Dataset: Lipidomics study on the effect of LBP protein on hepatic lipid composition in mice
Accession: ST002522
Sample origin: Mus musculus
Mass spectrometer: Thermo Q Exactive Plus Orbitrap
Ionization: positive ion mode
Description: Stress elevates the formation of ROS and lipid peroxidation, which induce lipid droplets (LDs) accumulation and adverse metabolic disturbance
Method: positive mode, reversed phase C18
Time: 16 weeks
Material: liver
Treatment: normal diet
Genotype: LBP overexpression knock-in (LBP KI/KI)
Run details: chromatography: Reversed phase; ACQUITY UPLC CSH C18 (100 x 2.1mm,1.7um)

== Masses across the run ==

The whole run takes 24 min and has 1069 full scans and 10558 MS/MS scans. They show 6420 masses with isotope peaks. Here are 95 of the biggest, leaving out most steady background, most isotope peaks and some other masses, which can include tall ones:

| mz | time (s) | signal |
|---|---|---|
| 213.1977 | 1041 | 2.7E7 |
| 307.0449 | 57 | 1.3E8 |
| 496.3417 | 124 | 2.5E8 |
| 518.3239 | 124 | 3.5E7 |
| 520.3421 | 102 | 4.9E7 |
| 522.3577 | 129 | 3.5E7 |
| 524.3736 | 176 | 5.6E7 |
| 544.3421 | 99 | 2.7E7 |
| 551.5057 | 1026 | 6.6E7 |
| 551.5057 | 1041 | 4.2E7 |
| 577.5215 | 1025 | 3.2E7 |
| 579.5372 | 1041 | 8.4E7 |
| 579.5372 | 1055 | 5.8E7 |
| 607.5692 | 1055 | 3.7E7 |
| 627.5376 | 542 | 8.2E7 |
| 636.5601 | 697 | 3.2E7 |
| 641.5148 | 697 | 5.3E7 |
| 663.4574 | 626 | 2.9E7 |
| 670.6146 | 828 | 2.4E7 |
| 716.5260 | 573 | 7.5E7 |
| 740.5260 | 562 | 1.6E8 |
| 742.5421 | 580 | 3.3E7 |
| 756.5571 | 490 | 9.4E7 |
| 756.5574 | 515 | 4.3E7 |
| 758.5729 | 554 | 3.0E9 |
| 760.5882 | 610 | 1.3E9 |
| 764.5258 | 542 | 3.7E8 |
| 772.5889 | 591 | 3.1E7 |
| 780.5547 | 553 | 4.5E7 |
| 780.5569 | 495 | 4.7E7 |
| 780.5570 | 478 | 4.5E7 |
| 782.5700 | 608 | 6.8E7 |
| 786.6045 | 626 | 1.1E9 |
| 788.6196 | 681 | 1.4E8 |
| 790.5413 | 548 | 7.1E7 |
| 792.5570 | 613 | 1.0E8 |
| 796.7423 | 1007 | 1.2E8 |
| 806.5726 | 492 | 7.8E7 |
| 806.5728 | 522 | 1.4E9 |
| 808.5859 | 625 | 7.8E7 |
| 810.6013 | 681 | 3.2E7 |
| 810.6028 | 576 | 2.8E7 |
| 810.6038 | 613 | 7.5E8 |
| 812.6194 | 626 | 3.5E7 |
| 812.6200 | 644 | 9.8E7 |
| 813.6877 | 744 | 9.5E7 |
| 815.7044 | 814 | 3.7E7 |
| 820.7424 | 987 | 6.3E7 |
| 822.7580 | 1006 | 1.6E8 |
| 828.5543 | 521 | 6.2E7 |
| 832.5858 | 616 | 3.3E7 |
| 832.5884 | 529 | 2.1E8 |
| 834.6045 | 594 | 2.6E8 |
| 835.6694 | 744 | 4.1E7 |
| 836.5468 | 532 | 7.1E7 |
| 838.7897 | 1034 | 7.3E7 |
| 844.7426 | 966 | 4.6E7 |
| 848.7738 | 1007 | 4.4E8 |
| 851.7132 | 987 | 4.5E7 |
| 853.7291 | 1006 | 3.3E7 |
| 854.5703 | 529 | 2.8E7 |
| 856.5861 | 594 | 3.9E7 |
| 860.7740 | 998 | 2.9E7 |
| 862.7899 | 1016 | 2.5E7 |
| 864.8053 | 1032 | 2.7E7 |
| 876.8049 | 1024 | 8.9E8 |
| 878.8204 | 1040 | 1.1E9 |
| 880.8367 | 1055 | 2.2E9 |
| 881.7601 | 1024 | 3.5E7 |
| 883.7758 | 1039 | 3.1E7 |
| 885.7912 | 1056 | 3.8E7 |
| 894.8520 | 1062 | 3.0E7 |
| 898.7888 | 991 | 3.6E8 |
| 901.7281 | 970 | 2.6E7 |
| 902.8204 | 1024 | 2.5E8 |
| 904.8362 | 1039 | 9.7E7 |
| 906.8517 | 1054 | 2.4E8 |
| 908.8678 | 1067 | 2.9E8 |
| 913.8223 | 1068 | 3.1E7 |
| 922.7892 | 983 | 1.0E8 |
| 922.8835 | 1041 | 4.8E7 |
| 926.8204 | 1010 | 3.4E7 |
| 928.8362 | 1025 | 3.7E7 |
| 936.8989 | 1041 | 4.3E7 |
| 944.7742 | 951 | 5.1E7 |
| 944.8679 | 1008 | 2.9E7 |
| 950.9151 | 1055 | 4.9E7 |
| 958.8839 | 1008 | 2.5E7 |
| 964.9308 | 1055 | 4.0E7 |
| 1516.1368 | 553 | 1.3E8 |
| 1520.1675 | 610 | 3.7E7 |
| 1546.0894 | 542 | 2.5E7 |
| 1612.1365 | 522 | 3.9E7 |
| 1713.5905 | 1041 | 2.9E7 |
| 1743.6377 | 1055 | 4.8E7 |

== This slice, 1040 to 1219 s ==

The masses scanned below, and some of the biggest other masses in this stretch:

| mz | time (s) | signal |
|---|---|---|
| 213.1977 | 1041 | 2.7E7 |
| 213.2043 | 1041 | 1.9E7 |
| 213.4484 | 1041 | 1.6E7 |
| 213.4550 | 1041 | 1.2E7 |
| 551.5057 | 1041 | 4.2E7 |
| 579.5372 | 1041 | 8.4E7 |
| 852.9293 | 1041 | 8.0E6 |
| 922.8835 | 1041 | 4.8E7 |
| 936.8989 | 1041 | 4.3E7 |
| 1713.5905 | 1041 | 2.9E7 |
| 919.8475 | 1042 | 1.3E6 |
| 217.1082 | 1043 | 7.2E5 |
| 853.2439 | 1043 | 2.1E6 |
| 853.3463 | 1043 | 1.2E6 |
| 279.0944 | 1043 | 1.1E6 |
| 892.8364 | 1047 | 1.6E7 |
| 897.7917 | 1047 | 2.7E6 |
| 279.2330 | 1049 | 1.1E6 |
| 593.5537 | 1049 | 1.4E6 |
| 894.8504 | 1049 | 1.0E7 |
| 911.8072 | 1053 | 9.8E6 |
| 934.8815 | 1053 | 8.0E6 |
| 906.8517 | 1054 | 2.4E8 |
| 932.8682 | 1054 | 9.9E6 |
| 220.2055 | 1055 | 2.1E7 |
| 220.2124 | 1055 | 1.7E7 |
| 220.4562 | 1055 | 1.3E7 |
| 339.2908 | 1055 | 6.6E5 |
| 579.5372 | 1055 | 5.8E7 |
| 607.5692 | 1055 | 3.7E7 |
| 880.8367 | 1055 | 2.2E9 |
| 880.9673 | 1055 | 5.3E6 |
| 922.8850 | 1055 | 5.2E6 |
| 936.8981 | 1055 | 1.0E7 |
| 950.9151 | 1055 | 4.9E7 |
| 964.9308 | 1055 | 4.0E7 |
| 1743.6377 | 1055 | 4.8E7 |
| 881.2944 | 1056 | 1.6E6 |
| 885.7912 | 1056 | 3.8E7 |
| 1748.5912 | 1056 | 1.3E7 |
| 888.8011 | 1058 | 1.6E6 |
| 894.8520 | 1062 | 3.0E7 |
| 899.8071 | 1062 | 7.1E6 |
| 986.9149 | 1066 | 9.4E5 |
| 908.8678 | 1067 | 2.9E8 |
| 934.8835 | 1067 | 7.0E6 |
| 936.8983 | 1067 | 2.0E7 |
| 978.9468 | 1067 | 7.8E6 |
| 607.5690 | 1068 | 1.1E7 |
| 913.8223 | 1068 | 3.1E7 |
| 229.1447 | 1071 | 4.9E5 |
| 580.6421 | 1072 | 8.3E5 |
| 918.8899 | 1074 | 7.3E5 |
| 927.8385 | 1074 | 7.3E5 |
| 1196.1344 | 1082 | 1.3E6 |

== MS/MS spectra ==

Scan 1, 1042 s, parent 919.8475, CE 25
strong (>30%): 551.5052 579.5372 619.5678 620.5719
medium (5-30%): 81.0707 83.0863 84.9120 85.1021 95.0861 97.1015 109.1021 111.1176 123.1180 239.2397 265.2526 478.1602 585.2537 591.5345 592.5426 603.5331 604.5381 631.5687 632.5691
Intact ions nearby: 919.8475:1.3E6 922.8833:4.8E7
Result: Small ions: 123.1180 C9H15+, 111.1176 C8H15+, 109.1021 C8H13+, 97.1015 C7H13+, 95.0861 C7H11+, 85.1021 C6H13+, 83.0863 C6H11+, 81.0707 C6H9+. No confident formula. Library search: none.

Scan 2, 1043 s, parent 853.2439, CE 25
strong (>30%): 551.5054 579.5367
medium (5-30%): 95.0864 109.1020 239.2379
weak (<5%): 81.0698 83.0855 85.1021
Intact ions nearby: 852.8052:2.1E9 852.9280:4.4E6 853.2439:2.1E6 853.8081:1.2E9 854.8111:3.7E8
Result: Small ions: 109.1020 C8H13+, 95.0864 C7H11+. No confident formula. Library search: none. The spectrum may be mixed.

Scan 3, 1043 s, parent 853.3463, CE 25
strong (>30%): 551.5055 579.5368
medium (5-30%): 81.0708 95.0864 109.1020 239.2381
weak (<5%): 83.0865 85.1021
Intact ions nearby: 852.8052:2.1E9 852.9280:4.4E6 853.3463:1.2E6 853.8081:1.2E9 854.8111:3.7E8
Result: Small ions: 109.1020 C8H13+, 95.0864 C7H11+, 81.0708 C6H9+. No confident formula. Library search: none. The spectrum may be mixed.

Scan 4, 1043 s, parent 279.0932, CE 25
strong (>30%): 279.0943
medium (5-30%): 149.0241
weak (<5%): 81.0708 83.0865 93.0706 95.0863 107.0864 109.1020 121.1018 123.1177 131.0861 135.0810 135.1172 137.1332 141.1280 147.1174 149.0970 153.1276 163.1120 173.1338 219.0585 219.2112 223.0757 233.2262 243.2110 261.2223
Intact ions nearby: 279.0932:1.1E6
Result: Ion formula probably C18H16OP+.

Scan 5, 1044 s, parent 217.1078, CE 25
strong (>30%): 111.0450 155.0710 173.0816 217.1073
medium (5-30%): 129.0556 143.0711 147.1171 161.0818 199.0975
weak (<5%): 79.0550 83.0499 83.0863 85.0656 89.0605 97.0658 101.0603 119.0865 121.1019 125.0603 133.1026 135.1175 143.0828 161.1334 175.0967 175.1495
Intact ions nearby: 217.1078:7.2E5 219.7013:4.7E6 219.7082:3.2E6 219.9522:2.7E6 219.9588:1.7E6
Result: Losses from the precursor: H2O to 199.0975. Small ions: 143.0711 C7H11O3+, 133.1026 C10H13+, 129.0556 C6H9O3+, 111.0450 C6H7O2+, 101.0603 C5H9O2+, 97.0658 C6H9O+, 89.0605 C4H9O2+, 85.0656 C5H9O+, 83.0863 C6H11+, 83.0499 C5H7O+. No confident formula. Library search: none.

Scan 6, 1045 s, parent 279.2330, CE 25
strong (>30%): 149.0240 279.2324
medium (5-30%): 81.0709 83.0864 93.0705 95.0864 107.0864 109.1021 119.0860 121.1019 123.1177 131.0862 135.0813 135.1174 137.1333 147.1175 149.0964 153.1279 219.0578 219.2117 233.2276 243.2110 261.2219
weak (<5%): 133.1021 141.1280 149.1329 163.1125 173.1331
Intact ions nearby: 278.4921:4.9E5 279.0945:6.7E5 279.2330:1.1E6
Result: The ion is C18H31O2+.

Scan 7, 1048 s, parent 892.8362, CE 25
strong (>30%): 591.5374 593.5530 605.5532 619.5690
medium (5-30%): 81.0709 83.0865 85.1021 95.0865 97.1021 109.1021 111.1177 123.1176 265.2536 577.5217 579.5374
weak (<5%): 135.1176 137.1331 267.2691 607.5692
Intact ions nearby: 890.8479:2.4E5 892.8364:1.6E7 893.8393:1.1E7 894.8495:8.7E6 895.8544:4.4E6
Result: triacylglycerol; TG 53:1; C56H106O6; [M+NH4]+. Only the total of carbons and double bonds is known.
Peak formulas, by exact mass:
- 619.5690 C40H75O4+
- 607.5692 C39H75O4+
- 605.5532 C39H73O4+
- 137.1331 C10H17+
- 135.1176 C10H15+
- 123.1176 C9H15+
- 111.1177 C8H15+
- 109.1021 C8H13+
- 97.1021 C7H13+
- 95.0865 C7H11+
- 85.1021 C6H13+
- 83.0865 C6H11+
- 81.0709 C6H9+

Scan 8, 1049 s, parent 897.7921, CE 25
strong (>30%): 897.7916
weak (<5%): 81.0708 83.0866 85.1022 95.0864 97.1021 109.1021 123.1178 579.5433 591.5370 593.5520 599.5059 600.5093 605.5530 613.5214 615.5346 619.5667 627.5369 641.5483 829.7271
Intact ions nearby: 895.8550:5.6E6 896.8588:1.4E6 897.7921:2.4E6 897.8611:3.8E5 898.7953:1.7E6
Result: Comes out with scan 7, and together they fit one molecule, C56H106O6, as [M+NH4]+ there and [M+Na]+ here. That would make the ion C56H106NaO6+.
Peak formulas, by exact mass:
- 897.7916 C56H106NaO6+ precursor
- 627.5369 C39H72NaO4+
- 619.5667 C38H76NaO4+
- 613.5214 C38H70NaO4+
- 605.5530 C37H74NaO4+
- 599.5059 C37H68NaO4+
- 593.5520 C36H74NaO4+
- 591.5370 C36H72NaO4+
- 123.1178 C9H15+
- 109.1021 C8H13+
- 97.1021 C7H13+
- 95.0864 C7H11+
- 85.1022 C6H13+
- 83.0866 C6H11+
- 81.0708 C6H9+

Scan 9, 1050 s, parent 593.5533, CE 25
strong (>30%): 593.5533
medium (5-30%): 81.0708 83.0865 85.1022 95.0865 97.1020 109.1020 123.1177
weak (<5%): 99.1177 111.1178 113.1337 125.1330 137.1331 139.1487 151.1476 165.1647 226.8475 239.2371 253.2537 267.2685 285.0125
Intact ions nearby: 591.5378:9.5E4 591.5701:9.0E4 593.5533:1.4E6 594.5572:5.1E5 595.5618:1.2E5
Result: The ion is C38H73O4+. Estimated probability 1.00. Class: Glycerolipids.
Peak formulas, by exact mass:
- 593.5533 C38H73O4+ precursor
- 165.1647 C12H21+
- 139.1487 C10H19+
- 137.1331 C10H17+
- 125.1330 C9H17+
- 123.1177 C9H15+
- 113.1337 C8H17+
- 111.1178 C8H15+
- 109.1020 C8H13+
- 99.1177 C7H15+
- 97.1020 C7H13+
- 95.0865 C7H11+
- 85.1022 C6H13+
- 83.0865 C6H11+
- 81.0708 C6H9+

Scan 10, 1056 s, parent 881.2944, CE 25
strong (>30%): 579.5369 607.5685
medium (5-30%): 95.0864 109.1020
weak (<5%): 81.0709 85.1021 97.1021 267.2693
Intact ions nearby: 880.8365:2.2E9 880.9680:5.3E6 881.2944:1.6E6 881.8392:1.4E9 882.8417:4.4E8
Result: Small ions: 109.1020 C8H13+, 95.0864 C7H11+. No confident formula. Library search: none. The spectrum may be mixed.

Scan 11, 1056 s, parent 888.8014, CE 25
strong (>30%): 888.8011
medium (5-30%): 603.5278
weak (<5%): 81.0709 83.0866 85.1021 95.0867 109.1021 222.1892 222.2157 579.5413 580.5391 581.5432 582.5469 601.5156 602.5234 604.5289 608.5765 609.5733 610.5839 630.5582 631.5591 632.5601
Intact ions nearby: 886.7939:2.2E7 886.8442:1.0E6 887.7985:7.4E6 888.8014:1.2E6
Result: Small ions: 109.1021 C8H13+, 95.0867 C7H11+, 85.1021 C6H13+, 83.0866 C6H11+, 81.0709 C6H9+. No confident formula. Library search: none.

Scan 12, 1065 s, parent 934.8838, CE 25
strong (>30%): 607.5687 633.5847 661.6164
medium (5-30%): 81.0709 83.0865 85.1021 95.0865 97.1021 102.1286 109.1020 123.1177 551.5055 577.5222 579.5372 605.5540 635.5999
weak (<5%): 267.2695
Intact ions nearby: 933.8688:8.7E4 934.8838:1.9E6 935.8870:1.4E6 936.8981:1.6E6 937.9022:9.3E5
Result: triacylglycerol; TG 56:1; C59H112O6; [M+NH4]+. Only the total of carbons and double bonds is known.
Peak formulas, by exact mass:
- 661.6164 C43H81O4+
- 633.5847 C41H77O4+
- 605.5540 C39H73O4+
- 577.5222 C37H69O4+
- 123.1177 C9H15+
- 109.1020 C8H13+
- 102.1286 C6H16N+
- 97.1021 C7H13+
- 95.0865 C7H11+
- 85.1021 C6H13+
- 83.0865 C6H11+
- 81.0709 C6H9+

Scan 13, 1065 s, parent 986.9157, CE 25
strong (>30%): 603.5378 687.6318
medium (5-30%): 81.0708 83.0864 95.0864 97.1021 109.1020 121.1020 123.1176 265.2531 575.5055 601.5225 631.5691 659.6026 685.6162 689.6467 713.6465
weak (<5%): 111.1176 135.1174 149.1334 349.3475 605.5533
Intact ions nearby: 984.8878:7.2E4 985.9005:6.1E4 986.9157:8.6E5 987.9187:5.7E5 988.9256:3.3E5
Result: Ion formula probably C63H120NO6+.
Peak formulas, by exact mass:
- 687.6318 C45H83O4+
- 685.6162 C45H81O4+
- 659.6026 C43H79O4+
- 631.5691 C41H75O4+
- 605.5533 C39H73O4+
- 603.5378 C39H71O4+
- 601.5225 C39H69O4+
- 149.1334 C11H17+
- 135.1174 C10H15+
- 123.1176 C9H15+
- 121.1020 C9H13+
- 111.1176 C8H15+
- 109.1020 C8H13+
- 97.1021 C7H13+
- 95.0864 C7H11+
- 83.0864 C6H11+
- 81.0708 C6H9+

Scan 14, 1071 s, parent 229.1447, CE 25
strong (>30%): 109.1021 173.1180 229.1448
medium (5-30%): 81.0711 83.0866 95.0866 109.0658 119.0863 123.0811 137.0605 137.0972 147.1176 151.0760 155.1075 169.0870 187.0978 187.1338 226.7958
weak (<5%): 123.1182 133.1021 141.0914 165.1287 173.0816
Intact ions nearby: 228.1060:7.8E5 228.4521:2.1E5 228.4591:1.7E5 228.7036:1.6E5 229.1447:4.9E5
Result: Ion C12H21O4+, likely [M+H]+ of C12H20O4; structure open. Estimated probability 0.75.
Peak formulas, by exact mass:
- 229.1448 C12H21O4+ precursor
- 187.1338 C10H19O3+
- 187.0978 C9H15O4+
- 173.1180 C9H17O3+
- 173.0816 C8H13O4+
- 169.0870 C9H13O3+
- 165.1287 C11H17O+
- 155.1075 C9H15O2+
- 151.0760 C9H11O2+
- 147.1176 C11H15+
- 141.0914 C8H13O2+
- 137.0972 C9H13O+
- 133.1021 C10H13+
- 123.1182 C9H15+
- 123.0811 C8H11O+
- 119.0863 C9H11+
- 109.1021 C8H13+
- 109.0658 C7H9O+
- 95.0866 C7H11+
- 83.0866 C6H11+
- 81.0711 C6H9+

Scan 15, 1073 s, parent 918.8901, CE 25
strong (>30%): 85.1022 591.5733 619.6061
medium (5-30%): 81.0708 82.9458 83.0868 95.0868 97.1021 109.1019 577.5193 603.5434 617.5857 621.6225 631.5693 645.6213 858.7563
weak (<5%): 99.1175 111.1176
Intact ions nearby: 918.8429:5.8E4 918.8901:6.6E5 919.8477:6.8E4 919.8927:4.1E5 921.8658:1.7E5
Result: Ion formula probably C59H116NO5+.
Peak formulas, by exact mass:
- 645.6213 C43H81O3+
- 621.6225 C41H81O3+
- 619.6061 C41H79O3+
- 111.1176 C8H15+
- 109.1019 C8H13+
- 99.1175 C7H15+
- 97.1021 C7H13+
- 95.0868 C7H11+
- 85.1022 C6H13+
- 83.0868 C6H11+
- 81.0708 C6H9+

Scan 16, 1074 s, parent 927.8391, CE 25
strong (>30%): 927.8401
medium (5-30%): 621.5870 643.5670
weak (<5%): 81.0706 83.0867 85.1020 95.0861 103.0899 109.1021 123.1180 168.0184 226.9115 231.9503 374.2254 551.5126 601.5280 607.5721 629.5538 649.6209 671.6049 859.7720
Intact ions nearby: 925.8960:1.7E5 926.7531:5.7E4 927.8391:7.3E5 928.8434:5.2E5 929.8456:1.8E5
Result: Ion formula probably C58H112NaO6+.
Peak formulas, by exact mass:
- 927.8401 C58H112NaO6+ precursor
- 649.6209 C42H81O4+
- 643.5670 C40H76NaO4+
- 629.5538 C39H74NaO4+
- 621.5870 C40H77O4+
- 607.5721 C39H75O4+
- 123.1180 C9H15+
- 109.1021 C8H13+
- 95.0861 C7H11+
- 85.1020 C6H13+
- 83.0867 C6H11+
- 81.0706 C6H9+

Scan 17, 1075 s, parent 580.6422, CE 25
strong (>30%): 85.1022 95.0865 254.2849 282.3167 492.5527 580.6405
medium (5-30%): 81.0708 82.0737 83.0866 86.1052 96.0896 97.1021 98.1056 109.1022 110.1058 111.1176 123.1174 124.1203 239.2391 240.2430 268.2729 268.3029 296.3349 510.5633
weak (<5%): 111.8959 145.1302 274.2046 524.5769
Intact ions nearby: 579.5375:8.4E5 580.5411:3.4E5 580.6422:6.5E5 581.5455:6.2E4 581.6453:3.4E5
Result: The ion is C39H82NO+. A better scan would help confirm this. Estimated probability 0.97.
Peak formulas, by exact mass:
- 580.6405 C39H82NO+ precursor
- 510.5633 C34H72NO+
- 492.5527 C34H70N+
- 268.3029 C18H38N+
- 239.2391 C16H31O+
- 123.1174 C9H15+
- 111.1176 C8H15+
- 109.1022 C8H13+
- 97.1021 C7H13+
- 95.0865 C7H11+
- 85.1022 C6H13+
- 83.0866 C6H11+
- 81.0708 C6H9+

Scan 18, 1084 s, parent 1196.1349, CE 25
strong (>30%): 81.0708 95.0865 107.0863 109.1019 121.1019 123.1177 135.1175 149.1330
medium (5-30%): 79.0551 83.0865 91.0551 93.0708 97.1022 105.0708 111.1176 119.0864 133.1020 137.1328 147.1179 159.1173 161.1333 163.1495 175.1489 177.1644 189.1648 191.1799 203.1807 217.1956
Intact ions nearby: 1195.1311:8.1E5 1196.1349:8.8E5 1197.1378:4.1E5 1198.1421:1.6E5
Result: Small ions: 163.1495 C12H19+, 161.1333 C12H17+, 147.1179 C11H15+, 135.1175 C10H15+, 133.1020 C10H13+, 123.1177 C9H15+, 121.1019 C9H13+, 119.0864 C9H11+, 111.1176 C8H15+, 109.1019 C8H13+, 107.0863 C8H11+, 105.0708 C8H9+, 97.1022 C7H13+, 95.0865 C7H11+, 93.0708 C7H9+, 91.0551 C7H7+, 83.0865 C6H11+, 81.0708 C6H9+, 79.0551 C6H7+. No confident formula. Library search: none.

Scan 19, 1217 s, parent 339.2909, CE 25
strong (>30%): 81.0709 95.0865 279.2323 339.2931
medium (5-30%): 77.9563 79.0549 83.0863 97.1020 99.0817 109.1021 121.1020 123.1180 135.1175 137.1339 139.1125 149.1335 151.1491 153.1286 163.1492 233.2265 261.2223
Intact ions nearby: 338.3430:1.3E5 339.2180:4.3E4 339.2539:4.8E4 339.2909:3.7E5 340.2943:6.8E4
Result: The ion is C21H39O3+. May be an in-source fragment. Estimated probability 1.00.
Peak formulas, by exact mass:
- 339.2931 C21H39O3+ precursor
- 163.1492 C12H19+
- 153.1286 C10H17O+
- 151.1491 C11H19+
- 149.1335 C11H17+
- 139.1125 C9H15O+
- 137.1339 C10H17+
- 135.1175 C10H15+
- 123.1180 C9H15+
- 121.1020 C9H13+
- 109.1021 C8H13+
- 99.0817 C6H11O+
- 97.1020 C7H13+
- 95.0865 C7H11+
- 83.0863 C6H11+
- 81.0709 C6H9+
- 79.0549 C6H7+

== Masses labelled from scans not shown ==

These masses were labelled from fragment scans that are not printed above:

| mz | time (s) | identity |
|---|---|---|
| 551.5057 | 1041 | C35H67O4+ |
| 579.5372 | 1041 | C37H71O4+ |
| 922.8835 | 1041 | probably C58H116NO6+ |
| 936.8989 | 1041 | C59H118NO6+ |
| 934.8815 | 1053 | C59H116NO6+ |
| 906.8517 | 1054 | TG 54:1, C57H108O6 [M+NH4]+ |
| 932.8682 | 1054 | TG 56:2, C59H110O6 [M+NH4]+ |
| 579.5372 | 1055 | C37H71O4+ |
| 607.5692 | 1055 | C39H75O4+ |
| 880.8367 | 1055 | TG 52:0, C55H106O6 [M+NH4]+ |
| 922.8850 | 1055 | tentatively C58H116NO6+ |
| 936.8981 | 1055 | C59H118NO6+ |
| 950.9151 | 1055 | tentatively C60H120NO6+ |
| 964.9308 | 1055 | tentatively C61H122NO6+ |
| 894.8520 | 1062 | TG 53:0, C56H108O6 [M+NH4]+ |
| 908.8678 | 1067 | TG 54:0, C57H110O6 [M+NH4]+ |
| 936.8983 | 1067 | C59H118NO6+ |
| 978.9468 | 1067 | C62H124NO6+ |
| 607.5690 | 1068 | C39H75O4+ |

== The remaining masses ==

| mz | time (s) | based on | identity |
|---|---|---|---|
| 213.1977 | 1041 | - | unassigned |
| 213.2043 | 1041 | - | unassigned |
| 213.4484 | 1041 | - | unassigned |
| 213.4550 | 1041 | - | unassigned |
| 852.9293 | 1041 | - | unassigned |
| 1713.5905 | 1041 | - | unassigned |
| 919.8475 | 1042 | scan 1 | unassigned |
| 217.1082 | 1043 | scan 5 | unassigned |
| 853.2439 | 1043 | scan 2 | unassigned |
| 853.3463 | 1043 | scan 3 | unassigned |
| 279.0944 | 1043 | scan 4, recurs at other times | tentatively C18H16OP+ (perhaps background, or a peak's tail) |
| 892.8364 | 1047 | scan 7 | TG 53:1, C56H106O6 [M+NH4]+ |
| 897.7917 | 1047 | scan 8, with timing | probably [M+Na]+ of the molecule that gives 892.8364 (TG 53:1) |
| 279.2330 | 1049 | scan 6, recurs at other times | probably C18H31O2+ (perhaps background, or a peak's tail) |
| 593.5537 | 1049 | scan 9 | C38H73O4+ |
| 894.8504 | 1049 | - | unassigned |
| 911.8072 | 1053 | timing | probably [M+Na]+ of the molecule that gives 906.8517 (TG 54:1) |
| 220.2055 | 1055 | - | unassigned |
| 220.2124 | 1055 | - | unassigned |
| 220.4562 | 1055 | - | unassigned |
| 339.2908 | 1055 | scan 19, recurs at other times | C21H39O3+ (perhaps background, or a peak's tail) |
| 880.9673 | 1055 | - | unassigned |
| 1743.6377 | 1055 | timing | probably [2M+NH4]+ of the molecule that gives 880.8367 (TG 52:0) |
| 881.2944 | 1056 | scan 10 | unassigned |
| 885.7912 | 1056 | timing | probably [M+Na]+ of the molecule that gives 880.8367 (TG 52:0) |
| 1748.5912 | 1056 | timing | probably [2M+Na]+ of the molecule that gives 880.8367 (TG 52:0) |
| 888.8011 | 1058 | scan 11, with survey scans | probably an isotope peak of 885.7912 |
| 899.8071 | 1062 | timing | probably [M+Na]+ of the molecule that gives 894.8520 (TG 53:0) |
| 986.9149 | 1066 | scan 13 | tentatively C63H120NO6+ |
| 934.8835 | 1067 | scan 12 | TG 56:1, C59H112O6 [M+NH4]+ |
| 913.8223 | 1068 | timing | probably [M+Na]+ of the molecule that gives 908.8678 (TG 54:0) |
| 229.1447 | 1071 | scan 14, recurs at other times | probably C12H20O4 [M+H]+ (perhaps background, or a peak's tail) |
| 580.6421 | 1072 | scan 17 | probably C39H82NO+ |
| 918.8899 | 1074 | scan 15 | tentatively C59H116NO5+ |
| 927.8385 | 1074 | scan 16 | tentatively C58H112NaO6+ |
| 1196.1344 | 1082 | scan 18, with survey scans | probably an isotope peak of 1195.1309 |

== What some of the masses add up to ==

- At 1047 s, 2 masses probably come from one molecule, TG 53:1 (C56H106O6): 892.8364 [M+NH4]+ and 897.7917 [M+Na]+.
- At 1054 s, 2 masses probably come from one molecule, TG 54:1 (C57H108O6): 906.8517 [M+NH4]+ and 911.8072 [M+Na]+.
- At 1055 s, 4 masses probably come from one molecule, TG 52:0 (C55H106O6): 880.8367 [M+NH4]+, 885.7912 [M+Na]+, 1748.5912 [2M+Na]+ and 1743.6377 [2M+NH4]+.
- At 1062 s, 2 masses probably come from one molecule, TG 53:0 (C56H108O6): 894.8520 [M+NH4]+ and 899.8071 [M+Na]+.
- At 1067 s, 2 masses probably come from one molecule, TG 54:0 (C57H110O6): 908.8678 [M+NH4]+ and 913.8223 [M+Na]+.